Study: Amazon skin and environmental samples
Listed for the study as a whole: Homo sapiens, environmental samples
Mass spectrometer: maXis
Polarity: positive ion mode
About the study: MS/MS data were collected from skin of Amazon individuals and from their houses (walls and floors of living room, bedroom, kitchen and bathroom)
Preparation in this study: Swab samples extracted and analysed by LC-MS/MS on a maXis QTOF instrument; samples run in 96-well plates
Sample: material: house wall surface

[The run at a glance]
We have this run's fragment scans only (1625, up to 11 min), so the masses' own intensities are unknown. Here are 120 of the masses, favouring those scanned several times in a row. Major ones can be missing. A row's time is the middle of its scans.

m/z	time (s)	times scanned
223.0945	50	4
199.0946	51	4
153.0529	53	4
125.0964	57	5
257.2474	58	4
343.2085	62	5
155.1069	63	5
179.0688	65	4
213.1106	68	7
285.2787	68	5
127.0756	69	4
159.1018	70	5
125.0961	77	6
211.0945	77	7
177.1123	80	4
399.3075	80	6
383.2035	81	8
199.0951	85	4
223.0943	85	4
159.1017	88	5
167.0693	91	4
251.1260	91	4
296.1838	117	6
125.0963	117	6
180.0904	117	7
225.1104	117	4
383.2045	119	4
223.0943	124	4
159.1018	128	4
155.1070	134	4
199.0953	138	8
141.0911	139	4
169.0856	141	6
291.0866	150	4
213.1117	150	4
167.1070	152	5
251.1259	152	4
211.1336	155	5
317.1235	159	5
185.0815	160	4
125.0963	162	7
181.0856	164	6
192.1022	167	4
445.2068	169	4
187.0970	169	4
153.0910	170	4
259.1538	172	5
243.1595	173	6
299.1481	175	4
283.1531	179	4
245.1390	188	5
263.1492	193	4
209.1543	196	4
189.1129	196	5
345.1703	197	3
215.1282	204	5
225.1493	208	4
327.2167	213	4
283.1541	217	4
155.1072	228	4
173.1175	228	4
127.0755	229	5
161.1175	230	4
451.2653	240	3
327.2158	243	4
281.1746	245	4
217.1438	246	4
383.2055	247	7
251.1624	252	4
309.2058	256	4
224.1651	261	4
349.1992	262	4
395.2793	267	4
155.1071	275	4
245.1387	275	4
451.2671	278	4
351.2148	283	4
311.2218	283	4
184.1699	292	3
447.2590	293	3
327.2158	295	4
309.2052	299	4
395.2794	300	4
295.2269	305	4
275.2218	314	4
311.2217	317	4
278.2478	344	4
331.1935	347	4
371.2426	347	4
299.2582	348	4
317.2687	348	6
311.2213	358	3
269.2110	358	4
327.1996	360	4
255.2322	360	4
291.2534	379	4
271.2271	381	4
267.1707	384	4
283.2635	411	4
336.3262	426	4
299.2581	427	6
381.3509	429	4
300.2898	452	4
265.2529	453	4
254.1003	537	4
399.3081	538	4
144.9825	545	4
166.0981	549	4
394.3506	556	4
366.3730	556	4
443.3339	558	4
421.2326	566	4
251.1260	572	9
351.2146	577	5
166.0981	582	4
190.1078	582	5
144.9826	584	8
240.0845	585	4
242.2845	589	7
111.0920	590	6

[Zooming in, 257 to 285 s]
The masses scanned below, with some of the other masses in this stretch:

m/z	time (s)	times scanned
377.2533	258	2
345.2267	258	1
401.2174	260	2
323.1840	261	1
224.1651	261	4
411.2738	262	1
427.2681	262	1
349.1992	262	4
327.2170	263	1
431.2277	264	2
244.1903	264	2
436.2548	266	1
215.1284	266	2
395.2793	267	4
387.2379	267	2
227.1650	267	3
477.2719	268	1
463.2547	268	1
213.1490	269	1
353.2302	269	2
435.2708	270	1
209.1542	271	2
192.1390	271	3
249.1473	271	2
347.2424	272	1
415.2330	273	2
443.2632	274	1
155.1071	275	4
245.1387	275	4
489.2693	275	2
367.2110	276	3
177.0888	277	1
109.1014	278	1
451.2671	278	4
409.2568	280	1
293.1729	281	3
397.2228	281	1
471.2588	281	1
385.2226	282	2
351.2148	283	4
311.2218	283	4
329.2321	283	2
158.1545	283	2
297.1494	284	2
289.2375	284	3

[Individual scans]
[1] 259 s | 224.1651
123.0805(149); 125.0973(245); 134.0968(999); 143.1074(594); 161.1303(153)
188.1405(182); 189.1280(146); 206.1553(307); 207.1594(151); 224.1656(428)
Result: Assigned ions: 143.1074 C8H15O2+, 134.0968 C9H12N+. Ion formula C13H22NO2+; adduct and structure open.

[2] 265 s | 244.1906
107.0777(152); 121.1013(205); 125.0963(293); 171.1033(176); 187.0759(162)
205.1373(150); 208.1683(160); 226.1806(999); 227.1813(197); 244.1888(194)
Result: Assigned product ions: 226.1806 C13H24NO2+, 125.0963 C8H13O+. Ion formula C13H26NO3+; adduct and structure open. Much of the strong signal is not assigned to this ion.

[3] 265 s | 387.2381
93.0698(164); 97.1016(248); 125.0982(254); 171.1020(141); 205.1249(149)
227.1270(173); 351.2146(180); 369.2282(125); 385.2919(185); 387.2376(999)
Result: Tentative composition C20H35O7+. A better scan would help confirm this.

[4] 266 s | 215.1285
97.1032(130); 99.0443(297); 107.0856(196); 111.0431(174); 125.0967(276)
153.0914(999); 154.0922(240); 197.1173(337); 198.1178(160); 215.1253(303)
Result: Ion formula C11H19O4+; adduct and structure open.

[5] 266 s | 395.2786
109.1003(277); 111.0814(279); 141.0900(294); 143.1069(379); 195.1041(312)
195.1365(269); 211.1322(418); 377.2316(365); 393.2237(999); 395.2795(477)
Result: Tentative composition C23H39O5+.

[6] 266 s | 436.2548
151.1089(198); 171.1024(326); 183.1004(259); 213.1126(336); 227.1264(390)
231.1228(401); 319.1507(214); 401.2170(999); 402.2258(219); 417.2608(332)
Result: Tentative composition C20H38NO9+. This ion alone may not settle the call.

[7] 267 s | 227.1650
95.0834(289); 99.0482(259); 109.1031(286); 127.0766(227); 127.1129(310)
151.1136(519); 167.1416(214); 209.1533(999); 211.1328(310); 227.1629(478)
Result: Ion formula C13H23O3+; adduct and structure open. A better scan would help confirm this.

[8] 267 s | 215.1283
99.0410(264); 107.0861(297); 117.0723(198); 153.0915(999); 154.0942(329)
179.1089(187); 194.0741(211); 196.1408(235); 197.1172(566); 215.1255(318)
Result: Ion formula C11H19O4+; adduct and structure open. Much of the strong signal is not assigned to this ion.

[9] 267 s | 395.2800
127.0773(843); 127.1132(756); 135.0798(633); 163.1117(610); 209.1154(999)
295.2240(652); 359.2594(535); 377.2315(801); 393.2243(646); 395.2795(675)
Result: Tentative composition C23H39O5+. A better scan would help confirm this.

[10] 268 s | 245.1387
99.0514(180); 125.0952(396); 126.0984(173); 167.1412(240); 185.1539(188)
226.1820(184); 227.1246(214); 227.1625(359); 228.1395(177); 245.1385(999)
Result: Tentative composition C12H21O5+. Much of the strong signal is not assigned to this ion.

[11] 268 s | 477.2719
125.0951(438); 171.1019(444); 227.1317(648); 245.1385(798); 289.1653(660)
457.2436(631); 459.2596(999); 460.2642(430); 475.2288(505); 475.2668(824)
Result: Mass differences fit H2O to 459.2596.

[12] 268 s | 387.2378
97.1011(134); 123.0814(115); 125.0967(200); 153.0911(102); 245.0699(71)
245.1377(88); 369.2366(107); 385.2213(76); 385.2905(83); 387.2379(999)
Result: Tentative composition C20H35O7+. A better scan would help confirm this.

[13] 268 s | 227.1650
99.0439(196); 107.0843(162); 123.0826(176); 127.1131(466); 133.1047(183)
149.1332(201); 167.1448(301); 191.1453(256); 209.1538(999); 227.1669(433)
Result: Ion formula C13H23O3+; adduct and structure open. A better scan would help confirm this.

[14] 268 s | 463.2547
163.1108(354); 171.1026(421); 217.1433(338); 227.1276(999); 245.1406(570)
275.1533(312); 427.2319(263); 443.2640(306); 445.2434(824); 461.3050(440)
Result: Tentative composition C22H39O10+.

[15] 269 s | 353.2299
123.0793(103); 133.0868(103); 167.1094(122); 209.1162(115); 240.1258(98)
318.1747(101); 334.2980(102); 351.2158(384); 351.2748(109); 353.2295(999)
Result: Tentative composition C18H34NaO5+. This ion alone may not settle the call.

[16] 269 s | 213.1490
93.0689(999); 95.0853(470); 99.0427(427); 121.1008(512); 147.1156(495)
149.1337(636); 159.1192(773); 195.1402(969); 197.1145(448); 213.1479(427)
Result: Ion formula C12H21O3+; adduct and structure open.

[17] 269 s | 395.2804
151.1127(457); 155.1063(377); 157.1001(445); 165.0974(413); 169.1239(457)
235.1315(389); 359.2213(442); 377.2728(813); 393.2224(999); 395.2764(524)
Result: Tentative composition C23H39O5+. A better scan would help confirm this.

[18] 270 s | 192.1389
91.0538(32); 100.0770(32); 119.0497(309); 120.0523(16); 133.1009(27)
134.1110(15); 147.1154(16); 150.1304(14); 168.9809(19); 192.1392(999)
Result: Ion formula C12H18NO+; adduct and structure open. Likely class: Benzene and substituted derivatives.

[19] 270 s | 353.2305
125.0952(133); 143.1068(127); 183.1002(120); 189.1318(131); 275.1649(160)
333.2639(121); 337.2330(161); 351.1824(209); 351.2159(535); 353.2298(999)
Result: Tentative composition C18H34NaO5+. This ion alone may not settle the call.

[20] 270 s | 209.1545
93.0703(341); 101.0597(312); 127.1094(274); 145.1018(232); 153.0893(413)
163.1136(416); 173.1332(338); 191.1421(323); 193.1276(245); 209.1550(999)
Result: Assigned product ions: 191.1421 C13H19O+, 173.1332 C13H17+, 101.0597 C5H9O2+, 93.0703 C7H9+. Ion formula C13H21O2+; adduct and structure open.

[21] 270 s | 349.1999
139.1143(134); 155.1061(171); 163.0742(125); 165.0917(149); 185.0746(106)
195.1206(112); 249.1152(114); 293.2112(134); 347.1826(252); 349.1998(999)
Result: Tentative composition C18H30NaO5+. This ion alone may not settle the call.

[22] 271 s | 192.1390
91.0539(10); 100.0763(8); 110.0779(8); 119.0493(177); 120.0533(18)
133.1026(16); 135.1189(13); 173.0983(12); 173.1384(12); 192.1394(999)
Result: Fragment formulas: 119.0493 C8H7O+, 100.0763 C5H10NO+, 91.0539 C7H7+. Ion formula C12H18NO+; adduct and structure open. Likely class: Benzene and substituted derivatives.

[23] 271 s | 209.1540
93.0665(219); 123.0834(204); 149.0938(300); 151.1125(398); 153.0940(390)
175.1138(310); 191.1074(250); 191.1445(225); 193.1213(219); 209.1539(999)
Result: Ion formula C13H21O2+; adduct and structure open. Much of the strong signal is not assigned to this ion.

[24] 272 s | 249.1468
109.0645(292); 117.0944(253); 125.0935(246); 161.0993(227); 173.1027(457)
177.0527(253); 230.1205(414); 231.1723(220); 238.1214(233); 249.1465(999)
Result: Tentative composition C13H22NaO3+. This ion alone may not settle the call. Much of the strong signal is not assigned to this ion.

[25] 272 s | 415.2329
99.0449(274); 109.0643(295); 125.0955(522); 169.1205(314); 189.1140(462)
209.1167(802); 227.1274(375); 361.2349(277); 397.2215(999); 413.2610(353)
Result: Mass differences fit H2O to 397.2215. Small ions: 99.0449 C5H7O2+.

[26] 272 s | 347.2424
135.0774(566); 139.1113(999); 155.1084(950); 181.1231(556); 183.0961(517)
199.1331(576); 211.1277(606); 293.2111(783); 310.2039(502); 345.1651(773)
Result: Assigned product ions: 293.2111 C18H29O3+, 199.1331 C11H19O3+, 181.1231 C11H17O2+, 139.1113 C9H15O+. Tentative composition C18H35O6+. Much of the strong signal is not assigned to this ion.

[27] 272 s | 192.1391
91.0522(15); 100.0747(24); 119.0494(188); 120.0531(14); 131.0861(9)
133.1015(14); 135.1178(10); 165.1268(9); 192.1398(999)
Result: Tentatively DEET, CCN(CC)C(=O)c1cccc(C)c1 or a related isomer (C12H17NO, [M+H]+). Likely class: Benzene and substituted derivatives.
Ranked candidates for C12H17NO [M+H]+:
- 44% DEET, CCN(CC)C(=O)c1cccc(C)c1
- 56% other

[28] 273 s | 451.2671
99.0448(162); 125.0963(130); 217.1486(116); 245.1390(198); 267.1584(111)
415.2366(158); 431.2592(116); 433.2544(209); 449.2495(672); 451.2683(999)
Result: Mass differences fit H2O to 433.2544, HF to 431.2592. Small ions: 99.0448 C5H7O2+.

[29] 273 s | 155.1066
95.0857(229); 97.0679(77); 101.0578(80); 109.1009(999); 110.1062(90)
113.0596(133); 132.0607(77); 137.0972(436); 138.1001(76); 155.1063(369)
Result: C9H15O2+; most likely C9H14O2 as [M+H]+. No structure assigned. Likely class: Lactones. A better scan would help confirm this.
Ranked candidates for C9H14O2 [M+H]+:
- 30% Octahydrocoumarin, trans-(-)-, O=C1CCC2CCCCC2O1
- 16% 5-pent-1-enyloxolan-2-one, CCCC=CC1CCC(=O)O1
- 4% 5-(3-methylbut-1-enyl)oxolan-2-one, CC(C)C=CC1CCC(=O)O1
- 3% 5-(2,2-dimethylcyclopropyl)oxolan-2-one, CC1(C)CC1C1CCC(=O)O1
- 47% other

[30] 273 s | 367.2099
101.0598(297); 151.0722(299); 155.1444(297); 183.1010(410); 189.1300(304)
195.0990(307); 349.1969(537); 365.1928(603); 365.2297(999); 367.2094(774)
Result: Tentative composition C20H31O6+. A better scan would help confirm this.

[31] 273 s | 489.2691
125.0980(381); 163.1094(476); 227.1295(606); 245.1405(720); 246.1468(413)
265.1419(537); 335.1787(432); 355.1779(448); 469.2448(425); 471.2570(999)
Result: Tentative composition C24H41O10+. A better scan would help confirm this.

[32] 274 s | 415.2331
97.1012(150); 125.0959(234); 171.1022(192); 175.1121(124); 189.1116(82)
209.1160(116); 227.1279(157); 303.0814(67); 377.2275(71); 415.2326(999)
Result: Tentative composition C21H35O8+. This ion alone may not settle the call.

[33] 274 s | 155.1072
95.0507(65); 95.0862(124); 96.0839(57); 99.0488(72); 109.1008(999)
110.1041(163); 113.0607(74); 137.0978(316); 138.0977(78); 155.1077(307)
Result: Ion formula C9H15O2+; adduct and structure open. A better scan would help confirm this.

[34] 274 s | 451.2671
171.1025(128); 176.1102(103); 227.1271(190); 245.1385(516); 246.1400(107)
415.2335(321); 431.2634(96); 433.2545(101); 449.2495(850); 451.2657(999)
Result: Tentative composition C23H40NaO7+. The call may need more than this one scan.

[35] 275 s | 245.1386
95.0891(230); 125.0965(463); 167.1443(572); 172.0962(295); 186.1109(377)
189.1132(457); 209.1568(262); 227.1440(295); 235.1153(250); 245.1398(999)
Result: Tentative composition C12H21O5+. A better scan would help confirm this.

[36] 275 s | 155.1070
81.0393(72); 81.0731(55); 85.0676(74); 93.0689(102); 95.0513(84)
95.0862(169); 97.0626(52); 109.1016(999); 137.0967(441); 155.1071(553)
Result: Fragments: 137.0967 C9H13O+, 109.1016 C8H13+, 95.0862 C7H11+. C9H15O2+; most likely C9H14O2 as [M+H]+. No structure assigned.
Ranked candidates for C9H14O2 [M+H]+:
- 43% 2-nonen-4-olide, CCCCCC1C=CC(=O)O1
- 5% 2-butan-2-yl-2,3-dihydropyran-6-one, CCC(C)C1CC=CC(=O)O1
- 3% 2-butyl-3-methyl-2H-furan-5-one, CCCCC1OC(=O)C=C1C
- 49% other

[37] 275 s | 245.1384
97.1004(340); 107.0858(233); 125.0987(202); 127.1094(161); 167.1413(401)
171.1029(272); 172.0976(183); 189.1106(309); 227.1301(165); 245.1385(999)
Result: Tentative composition C12H21O5+. A better scan would help confirm this.

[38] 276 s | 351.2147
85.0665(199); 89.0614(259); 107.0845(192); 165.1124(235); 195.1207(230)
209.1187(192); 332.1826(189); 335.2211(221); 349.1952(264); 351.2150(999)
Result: Tentative composition C20H31O5+. A better scan would help confirm this.

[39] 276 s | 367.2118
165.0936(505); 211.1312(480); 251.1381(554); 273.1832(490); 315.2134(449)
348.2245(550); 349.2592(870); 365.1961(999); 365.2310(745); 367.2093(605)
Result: Tentative composition C20H31O6+. A better scan would help confirm this. Much of the strong signal is not assigned to this ion.

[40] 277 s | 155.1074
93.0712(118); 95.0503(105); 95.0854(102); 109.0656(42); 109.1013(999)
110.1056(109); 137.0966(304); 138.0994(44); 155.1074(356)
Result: C9H15O2+; most likely C9H14O2 as [M+H]+. No structure assigned. A better scan would help confirm this.
Ranked candidates for C9H14O2 [M+H]+:
- 30% 4-methyl-2-propan-2-yl-2,3-dihydropyran-6-one, CC1=CC(=O)OC(C(C)C)C1
- 13% 2-nonen-4-olide, CCCCCC1C=CC(=O)O1
- 3% 2-butan-2-yl-2,3-dihydropyran-6-one, CCC(C)C1CC=CC(=O)O1
- 3% 2-butyl-3-methyl-2H-furan-5-one, CCCCC1OC(=O)C=C1C
- 3% 2-(3-methylcyclohexen-1-yl)acetic acid, CC1C=C(CC(=O)O)CCC1
- 48% other

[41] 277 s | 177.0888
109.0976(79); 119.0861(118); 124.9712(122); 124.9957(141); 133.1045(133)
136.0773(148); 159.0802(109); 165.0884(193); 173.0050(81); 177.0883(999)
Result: Comes out with scan 29, and together they fit one molecule, C9H14O2, as [M+H]+ there and [M+Na]+ here. The ion is then C9H14NaO2+.

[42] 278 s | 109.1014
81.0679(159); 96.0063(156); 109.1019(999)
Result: Tentative composition C8H13+. Possibly formed in the source.

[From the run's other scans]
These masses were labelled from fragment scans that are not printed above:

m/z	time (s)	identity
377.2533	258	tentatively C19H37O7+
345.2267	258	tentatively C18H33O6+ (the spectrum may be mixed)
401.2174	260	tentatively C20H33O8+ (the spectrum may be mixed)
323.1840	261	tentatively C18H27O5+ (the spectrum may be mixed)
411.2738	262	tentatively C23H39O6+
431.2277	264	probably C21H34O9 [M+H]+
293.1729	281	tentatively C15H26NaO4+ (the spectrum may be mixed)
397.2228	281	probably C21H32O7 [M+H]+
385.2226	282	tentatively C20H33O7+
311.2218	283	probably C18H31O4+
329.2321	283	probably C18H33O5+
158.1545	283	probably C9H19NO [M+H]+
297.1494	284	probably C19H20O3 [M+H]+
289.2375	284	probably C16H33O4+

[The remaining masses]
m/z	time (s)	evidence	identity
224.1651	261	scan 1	C13H22NO2+
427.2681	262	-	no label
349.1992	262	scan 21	tentatively C18H30NaO5+
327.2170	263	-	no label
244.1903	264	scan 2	probably C13H26NO3+ (the spectrum may be mixed)
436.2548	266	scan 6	tentatively C20H38NO9+
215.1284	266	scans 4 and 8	C11H19O4+
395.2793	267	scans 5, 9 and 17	tentatively C23H39O5+
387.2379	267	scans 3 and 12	tentatively C20H35O7+
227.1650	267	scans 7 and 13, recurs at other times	probably C13H23O3+ (perhaps background, or a peak's tail)
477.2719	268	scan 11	no label
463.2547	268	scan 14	tentatively C22H39O10+
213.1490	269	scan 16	probably C12H21O3+
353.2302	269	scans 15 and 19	tentatively C18H34NaO5+
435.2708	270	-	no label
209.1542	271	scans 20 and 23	probably C13H21O2+
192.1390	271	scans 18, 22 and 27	tentatively DEET or an isomer, C12H17NO [M+H]+
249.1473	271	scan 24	tentatively C13H22NaO3+ (the spectrum may be mixed)
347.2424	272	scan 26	tentatively C18H35O6+ (the spectrum may be mixed)
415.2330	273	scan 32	tentatively C21H35O8+
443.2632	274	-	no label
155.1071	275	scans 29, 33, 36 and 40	probably C9H14O2 [M+H]+
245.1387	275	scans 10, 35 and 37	tentatively C12H21O5+ (the spectrum may be mixed)
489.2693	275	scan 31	tentatively C24H41O10+
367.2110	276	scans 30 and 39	tentatively C20H31O6+
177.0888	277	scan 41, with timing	probably [M+Na]+ of the molecule that gives 155.1071 (C9H14O2)
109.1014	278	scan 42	tentatively C8H13+
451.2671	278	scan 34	tentatively C23H40NaO7+
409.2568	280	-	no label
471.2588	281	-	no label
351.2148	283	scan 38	tentatively C20H31O5+

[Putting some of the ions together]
- At 275 s, 2 masses probably come from one molecule, C9H14O2: 155.1071 [M+H]+ and 177.0888 [M+Na]+.